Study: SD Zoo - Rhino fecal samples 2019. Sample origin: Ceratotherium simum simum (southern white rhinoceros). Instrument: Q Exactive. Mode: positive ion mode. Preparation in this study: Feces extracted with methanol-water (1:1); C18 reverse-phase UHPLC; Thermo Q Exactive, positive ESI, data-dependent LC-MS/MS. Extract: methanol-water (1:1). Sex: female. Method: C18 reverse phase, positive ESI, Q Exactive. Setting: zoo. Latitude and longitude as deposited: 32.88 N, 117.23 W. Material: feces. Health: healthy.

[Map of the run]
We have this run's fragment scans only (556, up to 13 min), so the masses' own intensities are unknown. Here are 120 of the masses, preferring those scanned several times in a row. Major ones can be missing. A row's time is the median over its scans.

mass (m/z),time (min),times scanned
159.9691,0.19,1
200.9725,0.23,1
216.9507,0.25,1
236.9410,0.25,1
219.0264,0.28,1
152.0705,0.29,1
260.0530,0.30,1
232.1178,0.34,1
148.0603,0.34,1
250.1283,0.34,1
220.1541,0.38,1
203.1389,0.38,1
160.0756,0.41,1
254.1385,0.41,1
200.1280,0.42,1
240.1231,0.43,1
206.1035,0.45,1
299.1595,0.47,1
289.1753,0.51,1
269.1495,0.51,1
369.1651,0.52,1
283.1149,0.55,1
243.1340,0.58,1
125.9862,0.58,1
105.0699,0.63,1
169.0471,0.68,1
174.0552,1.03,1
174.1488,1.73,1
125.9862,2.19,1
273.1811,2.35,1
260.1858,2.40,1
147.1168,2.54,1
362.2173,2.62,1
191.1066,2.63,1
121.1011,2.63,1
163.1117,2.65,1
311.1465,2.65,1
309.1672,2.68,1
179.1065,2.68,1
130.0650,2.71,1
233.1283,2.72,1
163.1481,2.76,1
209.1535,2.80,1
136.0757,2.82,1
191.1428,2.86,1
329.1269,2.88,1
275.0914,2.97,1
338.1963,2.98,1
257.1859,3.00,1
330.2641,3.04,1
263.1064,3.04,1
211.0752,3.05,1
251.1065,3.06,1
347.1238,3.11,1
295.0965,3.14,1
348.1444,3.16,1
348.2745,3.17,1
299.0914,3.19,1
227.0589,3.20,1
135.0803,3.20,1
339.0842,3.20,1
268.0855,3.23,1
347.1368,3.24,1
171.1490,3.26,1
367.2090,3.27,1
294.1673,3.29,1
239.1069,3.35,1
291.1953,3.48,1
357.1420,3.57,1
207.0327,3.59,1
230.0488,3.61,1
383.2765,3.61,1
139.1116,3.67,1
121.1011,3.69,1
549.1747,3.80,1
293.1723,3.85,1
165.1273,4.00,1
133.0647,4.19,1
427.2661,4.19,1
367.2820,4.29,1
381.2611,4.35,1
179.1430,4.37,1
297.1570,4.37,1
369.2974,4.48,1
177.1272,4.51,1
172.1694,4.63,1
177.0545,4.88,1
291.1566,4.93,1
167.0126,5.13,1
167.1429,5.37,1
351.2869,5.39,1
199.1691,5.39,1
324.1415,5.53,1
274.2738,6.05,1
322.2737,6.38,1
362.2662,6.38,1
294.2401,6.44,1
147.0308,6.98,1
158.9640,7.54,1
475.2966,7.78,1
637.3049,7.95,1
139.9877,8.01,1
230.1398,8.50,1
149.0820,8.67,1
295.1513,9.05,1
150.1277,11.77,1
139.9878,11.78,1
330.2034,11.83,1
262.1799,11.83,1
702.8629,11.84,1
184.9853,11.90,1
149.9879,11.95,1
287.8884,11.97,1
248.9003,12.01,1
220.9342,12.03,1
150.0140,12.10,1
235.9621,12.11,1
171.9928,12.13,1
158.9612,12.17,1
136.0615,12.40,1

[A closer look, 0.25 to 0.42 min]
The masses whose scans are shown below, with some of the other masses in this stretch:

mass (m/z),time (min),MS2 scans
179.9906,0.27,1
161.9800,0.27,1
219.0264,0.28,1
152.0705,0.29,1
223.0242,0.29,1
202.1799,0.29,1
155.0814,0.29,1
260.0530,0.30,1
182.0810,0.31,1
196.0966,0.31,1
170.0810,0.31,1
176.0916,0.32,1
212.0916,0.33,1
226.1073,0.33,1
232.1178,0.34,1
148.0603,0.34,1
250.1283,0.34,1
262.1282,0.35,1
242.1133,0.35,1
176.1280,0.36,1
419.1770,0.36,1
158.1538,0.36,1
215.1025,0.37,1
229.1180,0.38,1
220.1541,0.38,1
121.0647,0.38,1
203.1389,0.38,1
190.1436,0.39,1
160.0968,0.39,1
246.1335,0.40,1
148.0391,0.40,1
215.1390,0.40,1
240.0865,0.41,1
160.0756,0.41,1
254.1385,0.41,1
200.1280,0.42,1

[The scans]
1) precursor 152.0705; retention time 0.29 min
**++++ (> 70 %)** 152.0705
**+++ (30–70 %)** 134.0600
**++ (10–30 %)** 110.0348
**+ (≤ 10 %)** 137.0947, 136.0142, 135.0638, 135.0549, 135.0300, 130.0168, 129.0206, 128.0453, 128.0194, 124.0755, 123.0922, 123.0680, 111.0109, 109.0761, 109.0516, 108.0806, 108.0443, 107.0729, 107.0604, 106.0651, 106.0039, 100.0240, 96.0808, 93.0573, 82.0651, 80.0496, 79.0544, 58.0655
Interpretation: Composition C8H10NO2+; not identified further. Estimated probability 1.00.
Assigned peaks:
152.0705: C8H10NO2+ precursor
134.0600: C8H8NO+ loss of H2O
124.0755: C7H10NO+ loss of CO
108.0806: C7H10N+ loss of CO2
108.0443: C6H6NO+ loss of C2H4O
106.0651: C7H8N+ loss of CH2O2
80.0496: C5H6N+ loss of C3H4O2

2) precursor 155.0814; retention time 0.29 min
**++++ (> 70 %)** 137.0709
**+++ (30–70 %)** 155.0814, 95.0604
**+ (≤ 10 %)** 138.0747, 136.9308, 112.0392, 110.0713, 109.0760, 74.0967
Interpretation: Likely formula C7H10N2O2 ([M+H]+, ion C7H11N2O2+). Estimated probability 0.99.
Assigned peaks:
155.0814: C7H11N2O2+ precursor
137.0709: C7H9N2O+ loss of H2O
112.0392: C5H6NO2+ loss of C2H5N
109.0760: C6H9N2+ loss of CH2O2
95.0604: C5H7N2+ loss of C2H4O2
Structure candidates for C7H10N2O2 [M+H]+, most likely first:
3-(1-methylimidazol-4-yl)propanoic acid, Cn1cnc(CCC(=O)O)c1: 0.10
something else: 0.90

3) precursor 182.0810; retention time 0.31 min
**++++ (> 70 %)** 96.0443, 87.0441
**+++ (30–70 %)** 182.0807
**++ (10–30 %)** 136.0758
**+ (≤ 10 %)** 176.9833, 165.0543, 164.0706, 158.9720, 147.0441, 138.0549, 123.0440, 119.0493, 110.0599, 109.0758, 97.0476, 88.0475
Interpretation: Composition C9H12NO3+; not identified further. Estimated probability 1.00.
Assigned peaks:
182.0807: C9H12NO3+ precursor
138.0549: C7H8NO2+ loss of C2H4O
136.0758: C8H10NO+ loss of CH2O2
96.0443: C5H6NO+ loss of C4H6O2
87.0441: C4H7O2+ loss of C5H5NO
Structure candidates for C9H11NO3 [M+H]+, most likely first:
4-(4-oxo-1-pyridinyl)butanoic acid, O=C(O)CCCn1ccc(=O)cc1: 0.06
4-(2-oxo-1-pyridinyl)butanoic acid, O=C(O)CCCn1ccccc1=O: 0.04
O=C([O-])CCC[n+]1cccc(O)c1 (in silico): 0.04
something else: 0.86

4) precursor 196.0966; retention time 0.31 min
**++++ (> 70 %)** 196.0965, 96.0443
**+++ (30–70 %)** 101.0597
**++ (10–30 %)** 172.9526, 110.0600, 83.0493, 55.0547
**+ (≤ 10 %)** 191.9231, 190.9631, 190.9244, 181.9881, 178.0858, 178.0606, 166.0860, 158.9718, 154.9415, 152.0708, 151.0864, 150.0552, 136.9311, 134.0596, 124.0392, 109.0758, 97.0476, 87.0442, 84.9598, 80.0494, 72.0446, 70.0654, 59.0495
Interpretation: Composition C10H14NO3+; not identified further. Estimated probability 0.94.
Assigned peaks:
196.0965: C10H14NO3+ precursor
152.0708: C8H10NO2+ loss of C2H4O
124.0392: C6H6NO2+ loss of C4H8O
110.0600: C6H8NO+ loss of C4H6O2
101.0597: C5H9O2+ loss of C5H5NO
96.0443: C5H6NO+ loss of C5H8O2
87.0442: C4H7O2+ loss of C6H7NO
83.0493: C5H7O+ loss of C5H7NO2
59.0495: C3H7O+ loss of C7H7NO2
55.0547: C4H7+ loss of C6H7NO3

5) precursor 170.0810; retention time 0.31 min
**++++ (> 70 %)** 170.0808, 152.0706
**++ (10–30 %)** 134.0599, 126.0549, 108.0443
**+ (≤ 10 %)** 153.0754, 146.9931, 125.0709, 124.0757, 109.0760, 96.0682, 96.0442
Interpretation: Composition C8H12NO3+; not identified further. Estimated probability 1.00.
Assigned peaks:
170.0808: C8H12NO3+ precursor
152.0706: C8H10NO2+ loss of H2O
134.0599: C8H8NO+ loss of 2 H2O
126.0549: C6H8NO2+ loss of C2H4O
108.0443: C6H6NO+ loss of C2H6O2

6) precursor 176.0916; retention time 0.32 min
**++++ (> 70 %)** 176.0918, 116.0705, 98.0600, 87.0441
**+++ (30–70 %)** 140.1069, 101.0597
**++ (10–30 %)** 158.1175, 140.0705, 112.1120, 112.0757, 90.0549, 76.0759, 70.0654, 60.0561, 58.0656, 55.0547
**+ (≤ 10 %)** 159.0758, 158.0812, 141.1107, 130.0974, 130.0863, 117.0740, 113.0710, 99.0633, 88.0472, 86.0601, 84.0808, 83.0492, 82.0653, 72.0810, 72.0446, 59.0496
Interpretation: Likely formula C7H13NO4 ([M+H]+, ion C7H14NO4+). Estimated probability 0.95.
Assigned peaks:
176.0918: C7H14NO4+ precursor
158.0812: C7H12NO3+ loss of H2O
140.0705: C7H10NO2+ loss of 2 H2O
130.0863: C6H12NO2+ loss of CH2O2
116.0705: C5H10NO2+ loss of C2H4O2
112.0757: C6H10NO+ loss of CH2O2 + H2O
101.0597: C5H9O2+ loss of C2H5NO2
98.0600: C5H8NO+ loss of C2H6O3
90.0549: C3H8NO2+ loss of C4H6O2
87.0441: C4H7O2+ loss of C3H7NO2
86.0601: C4H8NO+ loss of C3H6O3
84.0808: C5H10N+ loss of C2H4O4
83.0492: C5H7O+ loss of C2H7NO3
82.0653: C5H8N+ loss of C2H6O4
76.0759: C3H10NO+ loss of C4H4O3
72.0810: C4H10N+ loss of C3H4O4
70.0654: C4H8N+ loss of C3H6O4
58.0656: C3H8N+ loss of C4H6O4
55.0547: C4H7+ loss of C3H7NO4
Structure candidates for C7H13NO4 [M+H]+, most likely first:
Spermidic acid, O=C(O)CCCNCCC(=O)O: 0.21
CC(CC(=O)O)NC(C)C(=O)O: 0.04
something else: 0.75

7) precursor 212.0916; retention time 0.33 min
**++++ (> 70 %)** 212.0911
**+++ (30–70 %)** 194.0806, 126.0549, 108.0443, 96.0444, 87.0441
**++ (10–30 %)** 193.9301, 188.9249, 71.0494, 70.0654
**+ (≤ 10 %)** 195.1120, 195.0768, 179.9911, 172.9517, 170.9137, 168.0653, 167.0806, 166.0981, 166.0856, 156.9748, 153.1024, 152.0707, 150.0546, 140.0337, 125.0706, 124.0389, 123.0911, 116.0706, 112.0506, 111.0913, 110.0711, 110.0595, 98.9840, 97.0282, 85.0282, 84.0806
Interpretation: Composition C10H14NO4+; not identified further. Estimated probability 0.99.
Assigned peaks:
212.0911: C10H14NO4+ precursor
194.0806: C10H12NO3+ loss of H2O
168.0653: C8H10NO3+ loss of C2H4O
166.0856: C9H12NO2+ loss of CH2O2
152.0707: C8H10NO2+ loss of C2H4O2
150.0546: C8H8NO2+ loss of C2H6O2
140.0337: C6H6NO3+ loss of C4H8O
126.0549: C6H8NO2+ loss of C4H6O2
124.0389: C6H6NO2+ loss of C4H8O2
116.0706: C5H10NO2+ loss of C5H4O2
110.0595: C6H8NO+ loss of C4H6O3
108.0443: C6H6NO+ loss of C4H8O3
97.0282: C5H5O2+ loss of C5H9NO2
96.0444: C5H6NO+ loss of C5H8O3
87.0441: C4H7O2+ loss of C6H7NO2
85.0282: C4H5O2+ loss of C6H9NO2
84.0806: C5H10N+ loss of C5H4O4
71.0494: C4H7O+ loss of C6H7NO3
70.0654: C4H8N+ loss of C6H6O4

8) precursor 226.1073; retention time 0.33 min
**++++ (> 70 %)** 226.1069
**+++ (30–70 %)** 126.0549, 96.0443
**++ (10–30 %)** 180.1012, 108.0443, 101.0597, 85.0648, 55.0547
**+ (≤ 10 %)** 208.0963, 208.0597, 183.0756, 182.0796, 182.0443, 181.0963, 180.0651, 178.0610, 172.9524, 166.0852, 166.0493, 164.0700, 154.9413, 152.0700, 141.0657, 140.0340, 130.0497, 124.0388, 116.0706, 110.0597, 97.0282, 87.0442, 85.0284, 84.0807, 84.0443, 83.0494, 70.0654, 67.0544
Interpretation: Composition C11H16NO4+; not identified further. Estimated probability 1.00.
Assigned peaks:
226.1069: C11H16NO4+ precursor
208.0963: C11H14NO3+ loss of H2O
182.0443: C8H8NO4+ loss of C3H8
180.1012: C10H14NO2+ loss of CH2O2
180.0651: C9H10NO3+ loss of C2H6O
166.0852: C9H12NO2+ loss of C2H4O2
166.0493: C8H8NO3+ loss of C3H8O
164.0700: C9H10NO2+ loss of C2H6O2
152.0700: C8H10NO2+ loss of C3H6O2
140.0340: C6H6NO3+ loss of C5H10O
130.0497: C5H8NO3+ loss of C6H8O
126.0549: C6H8NO2+ loss of C5H8O2
124.0388: C6H6NO2+ loss of C5H10O2
116.0706: C5H10NO2+ loss of C6H6O2
110.0597: C6H8NO+ loss of C5H8O3
108.0443: C6H6NO+ loss of C5H10O3
101.0597: C5H9O2+ loss of C6H7NO2
97.0282: C5H5O2+ loss of C6H11NO2
96.0443: C5H6NO+ loss of C6H10O3
87.0442: C4H7O2+ loss of C7H9NO2
85.0648: C5H9O+ loss of C6H7NO3
85.0284: C4H5O2+ loss of C7H11NO2
84.0807: C5H10N+ loss of C6H6O4
84.0443: C4H6NO+ loss of C7H10O3
83.0494: C5H7O+ loss of C6H9NO3
70.0654: C4H8N+ loss of C7H8O4
67.0544: C5H7+ loss of C6H9NO4
55.0547: C4H7+ loss of C7H9NO4

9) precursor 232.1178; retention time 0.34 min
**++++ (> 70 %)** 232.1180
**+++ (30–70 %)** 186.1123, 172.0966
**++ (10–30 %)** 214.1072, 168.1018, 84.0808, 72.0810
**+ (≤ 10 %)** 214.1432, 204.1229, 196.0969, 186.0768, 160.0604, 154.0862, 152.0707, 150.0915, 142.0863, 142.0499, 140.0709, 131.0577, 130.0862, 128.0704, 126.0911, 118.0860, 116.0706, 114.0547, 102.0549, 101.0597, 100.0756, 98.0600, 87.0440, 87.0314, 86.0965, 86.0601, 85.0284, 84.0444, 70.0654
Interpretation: Composition C10H18NO5+; not identified further. Estimated probability 0.99.
Assigned peaks:
232.1180: C10H18NO5+ precursor
214.1072: C10H16NO4+ loss of H2O
204.1229: C9H18NO4+ loss of CO
196.0969: C10H14NO3+ loss of 2 H2O
186.1123: C9H16NO3+ loss of CH2O2
186.0768: C8H12NO4+ loss of C2H6O
172.0966: C8H14NO3+ loss of C2H4O2
168.1018: C9H14NO2+ loss of CH2O2 + H2O
160.0604: C6H10NO4+ loss of C4H8O
154.0862: C8H12NO2+ loss of C2H6O3
152.0707: C8H10NO2+
150.0915: C9H12NO+
142.0863: C7H12NO2+ loss of C3H6O3
130.0862: C6H12NO2+ loss of C4H6O3
128.0704: C6H10NO2+ loss of C4H8O3
126.0911: C7H12NO+ loss of C3H6O4
116.0706: C5H10NO2+ loss of C5H8O3
114.0547: C5H8NO2+ loss of C5H10O3
102.0549: C4H8NO2+ loss of C6H10O3
101.0597: C5H9O2+ loss of C5H9NO3
98.0600: C5H8NO+ loss of C5H10O4
87.0440: C4H7O2+ loss of C6H11NO3
86.0965: C5H12N+ loss of C5H6O5
86.0601: C4H8NO+ loss of C6H10O4
85.0284: C4H5O2+ loss of C6H13NO3
84.0808: C5H10N+ loss of C5H8O5
84.0444: C4H6NO+ loss of C6H12O4
72.0810: C4H10N+ loss of C6H8O5
70.0654: C4H8N+ loss of C6H10O5

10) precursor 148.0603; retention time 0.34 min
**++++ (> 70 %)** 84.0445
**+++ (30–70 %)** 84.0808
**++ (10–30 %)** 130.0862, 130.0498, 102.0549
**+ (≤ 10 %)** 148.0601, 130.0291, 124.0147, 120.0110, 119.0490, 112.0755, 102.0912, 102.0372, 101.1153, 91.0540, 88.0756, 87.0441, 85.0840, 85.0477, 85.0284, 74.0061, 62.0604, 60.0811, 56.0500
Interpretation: [M+H]+ of C5H9NO4: glutamic acid, NC(CCC(=O)O)C(=O)O. Estimated probability 0.96.
Assigned peaks:
148.0601: C5H10NO4+ precursor
130.0498: C5H8NO3+ loss of H2O
102.0549: C4H8NO2+ loss of CH2O2
87.0441: C4H7O2+ loss of CH3NO2
84.0445: C4H6NO+ loss of CH2O2 + H2O
60.0811: C3H10N+ loss of C2O4
Structure candidates for C5H9NO4 [M+H]+, most likely first:
glutamic acid, NC(CCC(=O)O)C(=O)O: 0.96
something else: 0.04

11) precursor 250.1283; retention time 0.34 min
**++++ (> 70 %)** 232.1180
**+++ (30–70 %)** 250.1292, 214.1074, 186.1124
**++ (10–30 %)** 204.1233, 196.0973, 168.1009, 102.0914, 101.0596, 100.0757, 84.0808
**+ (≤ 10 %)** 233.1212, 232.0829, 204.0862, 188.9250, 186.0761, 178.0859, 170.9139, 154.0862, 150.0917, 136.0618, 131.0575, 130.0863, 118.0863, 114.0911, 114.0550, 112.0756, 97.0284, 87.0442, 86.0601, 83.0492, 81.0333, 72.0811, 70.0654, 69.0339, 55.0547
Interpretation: Likely formula C10H19NO6 ([M+H]+, ion C10H20NO6+). Estimated probability 0.92.
Assigned peaks:
250.1292: C10H20NO6+ precursor
232.1180: C10H18NO5+ loss of H2O
214.1074: C10H16NO4+ loss of 2 H2O
204.1233: C9H18NO4+ loss of CH2O2
204.0862: C8H14NO5+ loss of C2H6O
196.0973: C10H14NO3+ loss of 3 H2O
186.1124: C9H16NO3+ loss of CH2O2 + H2O
178.0859: C10H12NO2+
168.1009: C9H14NO2+
154.0862: C8H12NO2+
150.0917: C9H12NO+
130.0863: C6H12NO2+ loss of C4H8O4
118.0863: C5H12NO2+ loss of C5H8O4
114.0550: C5H8NO2+ loss of C5H12O4
112.0756: C6H10NO+ loss of C4H10O5
102.0914: C5H12NO+ loss of C5H8O5
101.0596: C5H9O2+ loss of C5H11NO4
100.0757: C5H10NO+ loss of C5H10O5
97.0284: C5H5O2+
86.0601: C4H8NO+ loss of C6H12O5
84.0808: C5H10N+ loss of C5H10O6
72.0811: C4H10N+ loss of C6H10O6
Structure candidates for C10H19NO6 [M+H]+, most likely first:
CC(C)C(NCC1(O)OCC(O)C1O)C(=O)O (in silico): 0.12
CC(C)C(NCC(=O)C(O)C(O)CO)C(=O)O: 0.08
something else: 0.80

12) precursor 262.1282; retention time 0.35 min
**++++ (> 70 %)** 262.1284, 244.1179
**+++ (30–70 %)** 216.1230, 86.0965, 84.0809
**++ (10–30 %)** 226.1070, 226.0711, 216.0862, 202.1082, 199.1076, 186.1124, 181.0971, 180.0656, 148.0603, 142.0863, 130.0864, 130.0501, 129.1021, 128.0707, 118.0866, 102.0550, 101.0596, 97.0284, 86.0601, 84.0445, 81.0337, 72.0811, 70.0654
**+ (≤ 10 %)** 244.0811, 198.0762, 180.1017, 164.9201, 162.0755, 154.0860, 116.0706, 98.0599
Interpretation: Likely formula C11H19NO6 ([M+H]+, ion C11H20NO6+). Estimated probability 0.75.
Assigned peaks:
262.1284: C11H20NO6+ precursor
244.1179: C11H18NO5+ loss of H2O
226.1070: C11H16NO4+ loss of 2 H2O
216.1230: C10H18NO4+ loss of CH2O2
216.0862: C9H14NO5+ loss of C2H6O
202.1082: C9H16NO4+ loss of C2H4O2
198.0762: C9H12NO4+
186.1124: C9H16NO3+ loss of C2H4O3
180.1017: C10H14NO2+
180.0656: C9H10NO3+
162.0755: C6H12NO4+ loss of C5H8O2
154.0860: C8H12NO2+ loss of C3H8O4
148.0603: C5H10NO4+ loss of C6H10O2
142.0863: C7H12NO2+ loss of C4H8O4
130.0864: C6H12NO2+ loss of C5H8O4
130.0501: C5H8NO3+ loss of C6H12O3
128.0707: C6H10NO2+ loss of C5H10O4
118.0866: C5H12NO2+ loss of C6H8O4
116.0706: C5H10NO2+ loss of C6H10O4
102.0550: C4H8NO2+ loss of C7H12O4
101.0596: C5H9O2+ loss of C6H11NO4
98.0599: C5H8NO+ loss of C6H12O5
97.0284: C5H5O2+ loss of C6H15NO4
86.0965: C5H12N+ loss of C6H8O6
86.0601: C4H8NO+ loss of C7H12O5
84.0809: C5H10N+ loss of C6H10O6
84.0445: C4H6NO+ loss of C7H14O5
81.0337: C5H5O+ loss of C6H15NO5
72.0811: C4H10N+ loss of C7H10O6
70.0654: C4H8N+ loss of C7H12O6

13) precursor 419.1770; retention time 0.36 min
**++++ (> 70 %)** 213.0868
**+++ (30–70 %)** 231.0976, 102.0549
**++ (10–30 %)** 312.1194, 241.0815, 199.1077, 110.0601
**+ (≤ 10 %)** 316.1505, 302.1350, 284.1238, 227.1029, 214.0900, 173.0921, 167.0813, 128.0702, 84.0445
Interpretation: Ion formula probably C16H27N4O9+. Estimated probability 0.55.
Assigned peaks:
312.1194: C13H18N3O6+ loss of C3H9NO3
302.1350: C12H20N3O6+ loss of C4H7NO3
284.1238: C12H18N3O5+ loss of C4H9NO4
241.0815: C10H13N2O5+ loss of C6H14N2O4
231.0976: C9H15N2O5+ loss of C7H12N2O4
227.1029: C10H15N2O4+ loss of C6H12N2O5
213.0868: C9H13N2O4+
199.1077: C9H15N2O3+
167.0813: C8H11N2O2+
128.0702: C6H10NO2+
110.0601: C6H8NO+
102.0549: C4H8NO2+

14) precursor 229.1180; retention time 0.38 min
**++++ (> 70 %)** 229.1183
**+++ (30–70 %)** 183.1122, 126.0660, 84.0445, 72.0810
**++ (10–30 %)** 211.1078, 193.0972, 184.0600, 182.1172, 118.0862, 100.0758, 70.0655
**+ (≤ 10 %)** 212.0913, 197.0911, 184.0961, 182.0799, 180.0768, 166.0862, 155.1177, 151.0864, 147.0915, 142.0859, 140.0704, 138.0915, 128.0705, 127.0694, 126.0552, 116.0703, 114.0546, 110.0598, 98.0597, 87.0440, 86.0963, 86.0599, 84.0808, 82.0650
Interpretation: Composition C10H17N2O4+; not identified further. Estimated probability 1.00.
Assigned peaks:
229.1183: C10H17N2O4+ precursor
212.0913: C10H14NO4+ loss of NH3
211.1078: C10H15N2O3+ loss of H2O
197.0911: C9H13N2O3+ loss of CH4O
193.0972: C10H13N2O2+ loss of 2 H2O
184.0961: C9H14NO3+ loss of CH3NO
184.0600: C8H10NO4+ loss of C2H7N
183.1122: C9H15N2O2+ loss of CH2O2
166.0862: C9H12NO2+ loss of CH5NO2
155.1177: C8H15N2O+ loss of C2H2O3
151.0864: C8H11N2O+ loss of C2H6O3
147.0915: C9H11N2+
142.0859: C7H12NO2+ loss of C3H5NO2
140.0704: C7H10NO2+ loss of C3H7NO2
138.0915: C8H12NO+ loss of C2H5NO3
126.0552: C6H8NO2+ loss of C4H9NO2
118.0862: C5H12NO2+ loss of C5H5NO2
116.0703: C5H10NO2+ loss of C5H7NO2
114.0546: C5H8NO2+ loss of C5H9NO2
110.0598: C6H8NO+ loss of C4H9NO3
100.0758: C5H10NO+ loss of C5H7NO3
98.0597: C5H8NO+ loss of C5H9NO3
87.0440: C4H7O2+ loss of C6H10N2O2
86.0963: C5H12N+ loss of C5H5NO4
86.0599: C4H8NO+ loss of C6H9NO3
84.0808: C5H10N+ loss of C5H7NO4
84.0445: C4H6NO+ loss of C6H11NO3
82.0650: C5H8N+ loss of C5H9NO4
72.0810: C4H10N+ loss of C6H7NO4
70.0655: C4H8N+ loss of C6H9NO4

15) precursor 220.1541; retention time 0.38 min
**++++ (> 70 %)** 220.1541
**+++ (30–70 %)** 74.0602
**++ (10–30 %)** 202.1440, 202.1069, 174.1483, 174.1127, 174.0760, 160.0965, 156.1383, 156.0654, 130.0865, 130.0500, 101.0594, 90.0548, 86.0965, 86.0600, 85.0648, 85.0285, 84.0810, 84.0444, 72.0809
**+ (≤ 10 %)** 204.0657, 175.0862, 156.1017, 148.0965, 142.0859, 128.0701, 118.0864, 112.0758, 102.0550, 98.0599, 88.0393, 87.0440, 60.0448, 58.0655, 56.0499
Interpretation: Likely formula C10H21NO4 ([M+H]+, ion C10H22NO4+). Estimated probability 0.97.
Assigned peaks:
220.1541: C10H22NO4+ precursor
202.1440: C10H20NO3+ loss of H2O
174.1483: C9H20NO2+ loss of CH2O2
174.1127: C8H16NO3+ loss of C2H6O
160.0965: C7H14NO3+ loss of C3H8O
156.1383: C9H18NO+ loss of CH2O2 + H2O
156.1017: C8H14NO2+
148.0965: C6H14NO3+ loss of C4H8O
142.0859: C7H12NO2+
130.0865: C6H12NO2+ loss of C4H10O2
118.0864: C5H12NO2+ loss of C5H10O2
112.0758: C6H10NO+
102.0550: C4H8NO2+ loss of C6H14O2
101.0594: C5H9O2+ loss of C5H13NO2
98.0599: C5H8NO+
90.0548: C3H8NO2+ loss of C7H14O2
88.0393: C3H6NO2+ loss of C7H16O2
87.0440: C4H7O2+ loss of C6H15NO2
86.0965: C5H12N+ loss of C5H10O4
86.0600: C4H8NO+ loss of C6H14O3
85.0648: C5H9O+ loss of C5H13NO3
85.0285: C4H5O2+
84.0810: C5H10N+ loss of C5H12O4
84.0444: C4H6NO+
74.0602: C3H8NO+ loss of C7H14O3
72.0809: C4H10N+ loss of C6H12O4
60.0448: C2H6NO+ loss of C8H16O3
58.0655: C3H8N+ loss of C7H14O4
56.0499: C3H6N+ loss of C7H16O4
Structure candidates for C10H21NO4 [M+H]+, most likely first:
CCC(CO)(CO)NC(C(=O)O)C(C)C: 0.22
CC(O)C(NCCCCCCO)C(=O)O (in silico): 0.07
CCCC(NC(CC)(CO)CO)C(=O)O: 0.05
something else: 0.66

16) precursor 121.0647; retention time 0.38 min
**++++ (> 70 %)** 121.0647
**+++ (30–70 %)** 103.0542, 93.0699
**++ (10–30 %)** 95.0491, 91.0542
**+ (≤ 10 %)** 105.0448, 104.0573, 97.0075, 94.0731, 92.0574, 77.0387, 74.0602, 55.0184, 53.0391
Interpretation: Composition C8H9O+; not identified further. Estimated probability 1.00.
Assigned peaks:
121.0647: C8H9O+ precursor
103.0542: C8H7+ loss of H2O
95.0491: C6H7O+ loss of C2H2
93.0699: C7H9+ loss of CO
91.0542: C7H7+ loss of CH2O

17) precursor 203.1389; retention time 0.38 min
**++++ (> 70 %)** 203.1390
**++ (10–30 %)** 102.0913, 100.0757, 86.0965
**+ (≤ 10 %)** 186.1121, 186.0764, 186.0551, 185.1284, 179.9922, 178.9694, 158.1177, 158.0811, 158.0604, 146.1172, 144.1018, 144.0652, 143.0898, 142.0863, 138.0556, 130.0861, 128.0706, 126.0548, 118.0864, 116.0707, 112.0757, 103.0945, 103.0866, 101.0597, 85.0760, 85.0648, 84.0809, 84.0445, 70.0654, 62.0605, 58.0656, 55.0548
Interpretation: Composition C9H19N2O3+; not identified further. Estimated probability 0.99.
Assigned peaks:
203.1390: C9H19N2O3+ precursor
186.1121: C9H16NO3+ loss of NH3
185.1284: C9H17N2O2+ loss of H2O
158.1177: C8H16NO2+ loss of CH3NO
158.0811: C7H12NO3+ loss of C2H7N
146.1172: C7H16NO2+ loss of C2H3NO
144.1018: C7H14NO2+ loss of C2H5NO
144.0652: C6H10NO3+ loss of C3H9N
142.0863: C7H12NO2+ loss of C2H7NO
130.0861: C6H12NO2+ loss of C3H7NO
128.0706: C6H10NO2+ loss of C3H9NO
126.0548: C6H8NO2+
118.0864: C5H12NO2+ loss of C4H7NO
116.0707: C5H10NO2+ loss of C4H9NO
112.0757: C6H10NO+ loss of C3H9NO2
103.0866: C4H11N2O+ loss of C5H8O2
102.0913: C5H12NO+ loss of C4H7NO2
101.0597: C5H9O2+ loss of C4H10N2O
100.0757: C5H10NO+ loss of C4H9NO2
86.0965: C5H12N+ loss of C4H7NO3
85.0760: C4H9N2+ loss of C5H10O3
85.0648: C5H9O+ loss of C4H10N2O2
84.0809: C5H10N+ loss of C4H9NO3
84.0445: C4H6NO+ loss of C5H13NO2
70.0654: C4H8N+ loss of C5H11NO3
62.0605: C2H8NO+ loss of C7H11NO2
58.0656: C3H8N+ loss of C6H11NO3
55.0548: C4H7+ loss of C5H12N2O3

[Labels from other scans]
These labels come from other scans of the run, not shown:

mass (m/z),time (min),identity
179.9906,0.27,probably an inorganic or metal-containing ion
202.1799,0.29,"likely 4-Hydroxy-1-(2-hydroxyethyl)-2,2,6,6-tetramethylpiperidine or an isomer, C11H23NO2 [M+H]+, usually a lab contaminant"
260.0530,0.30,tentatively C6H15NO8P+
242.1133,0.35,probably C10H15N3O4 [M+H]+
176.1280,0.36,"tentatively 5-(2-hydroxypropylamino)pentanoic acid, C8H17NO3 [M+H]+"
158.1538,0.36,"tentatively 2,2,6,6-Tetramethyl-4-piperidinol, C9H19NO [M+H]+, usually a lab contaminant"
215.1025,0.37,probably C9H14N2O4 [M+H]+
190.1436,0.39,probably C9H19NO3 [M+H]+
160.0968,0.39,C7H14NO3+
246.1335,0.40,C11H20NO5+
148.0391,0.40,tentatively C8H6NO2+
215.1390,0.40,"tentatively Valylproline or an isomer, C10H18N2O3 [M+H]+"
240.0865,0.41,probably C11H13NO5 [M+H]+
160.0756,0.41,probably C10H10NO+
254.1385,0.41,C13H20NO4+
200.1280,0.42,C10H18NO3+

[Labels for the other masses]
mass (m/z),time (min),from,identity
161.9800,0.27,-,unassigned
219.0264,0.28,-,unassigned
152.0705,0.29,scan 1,C8H10NO2+
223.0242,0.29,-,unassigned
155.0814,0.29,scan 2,probably C7H10N2O2 [M+H]+
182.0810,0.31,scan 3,C9H12NO3+
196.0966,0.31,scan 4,C10H14NO3+
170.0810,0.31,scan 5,C8H12NO3+
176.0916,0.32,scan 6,probably C7H13NO4 [M+H]+
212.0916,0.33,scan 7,C10H14NO4+
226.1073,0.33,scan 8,C11H16NO4+
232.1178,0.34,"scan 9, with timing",probably [M+H-H2O]+ of the molecule that gives 250.1283 (C10H19NO6)
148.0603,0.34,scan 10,"glutamic acid, C5H9NO4 [M+H]+"
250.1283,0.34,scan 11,probably C10H19NO6 [M+H]+
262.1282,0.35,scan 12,probably C11H19NO6 [M+H]+
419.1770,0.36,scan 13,tentatively C16H27N4O9+
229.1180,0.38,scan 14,C10H17N2O4+
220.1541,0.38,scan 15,probably C10H21NO4 [M+H]+
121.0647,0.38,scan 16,C8H9O+
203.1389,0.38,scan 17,C9H19N2O3+

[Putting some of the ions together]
- At 0.34 min, 2 masses probably come from one molecule, C10H19NO6: 250.1283 [M+H]+ and 232.1178 [M+H-H2O]+.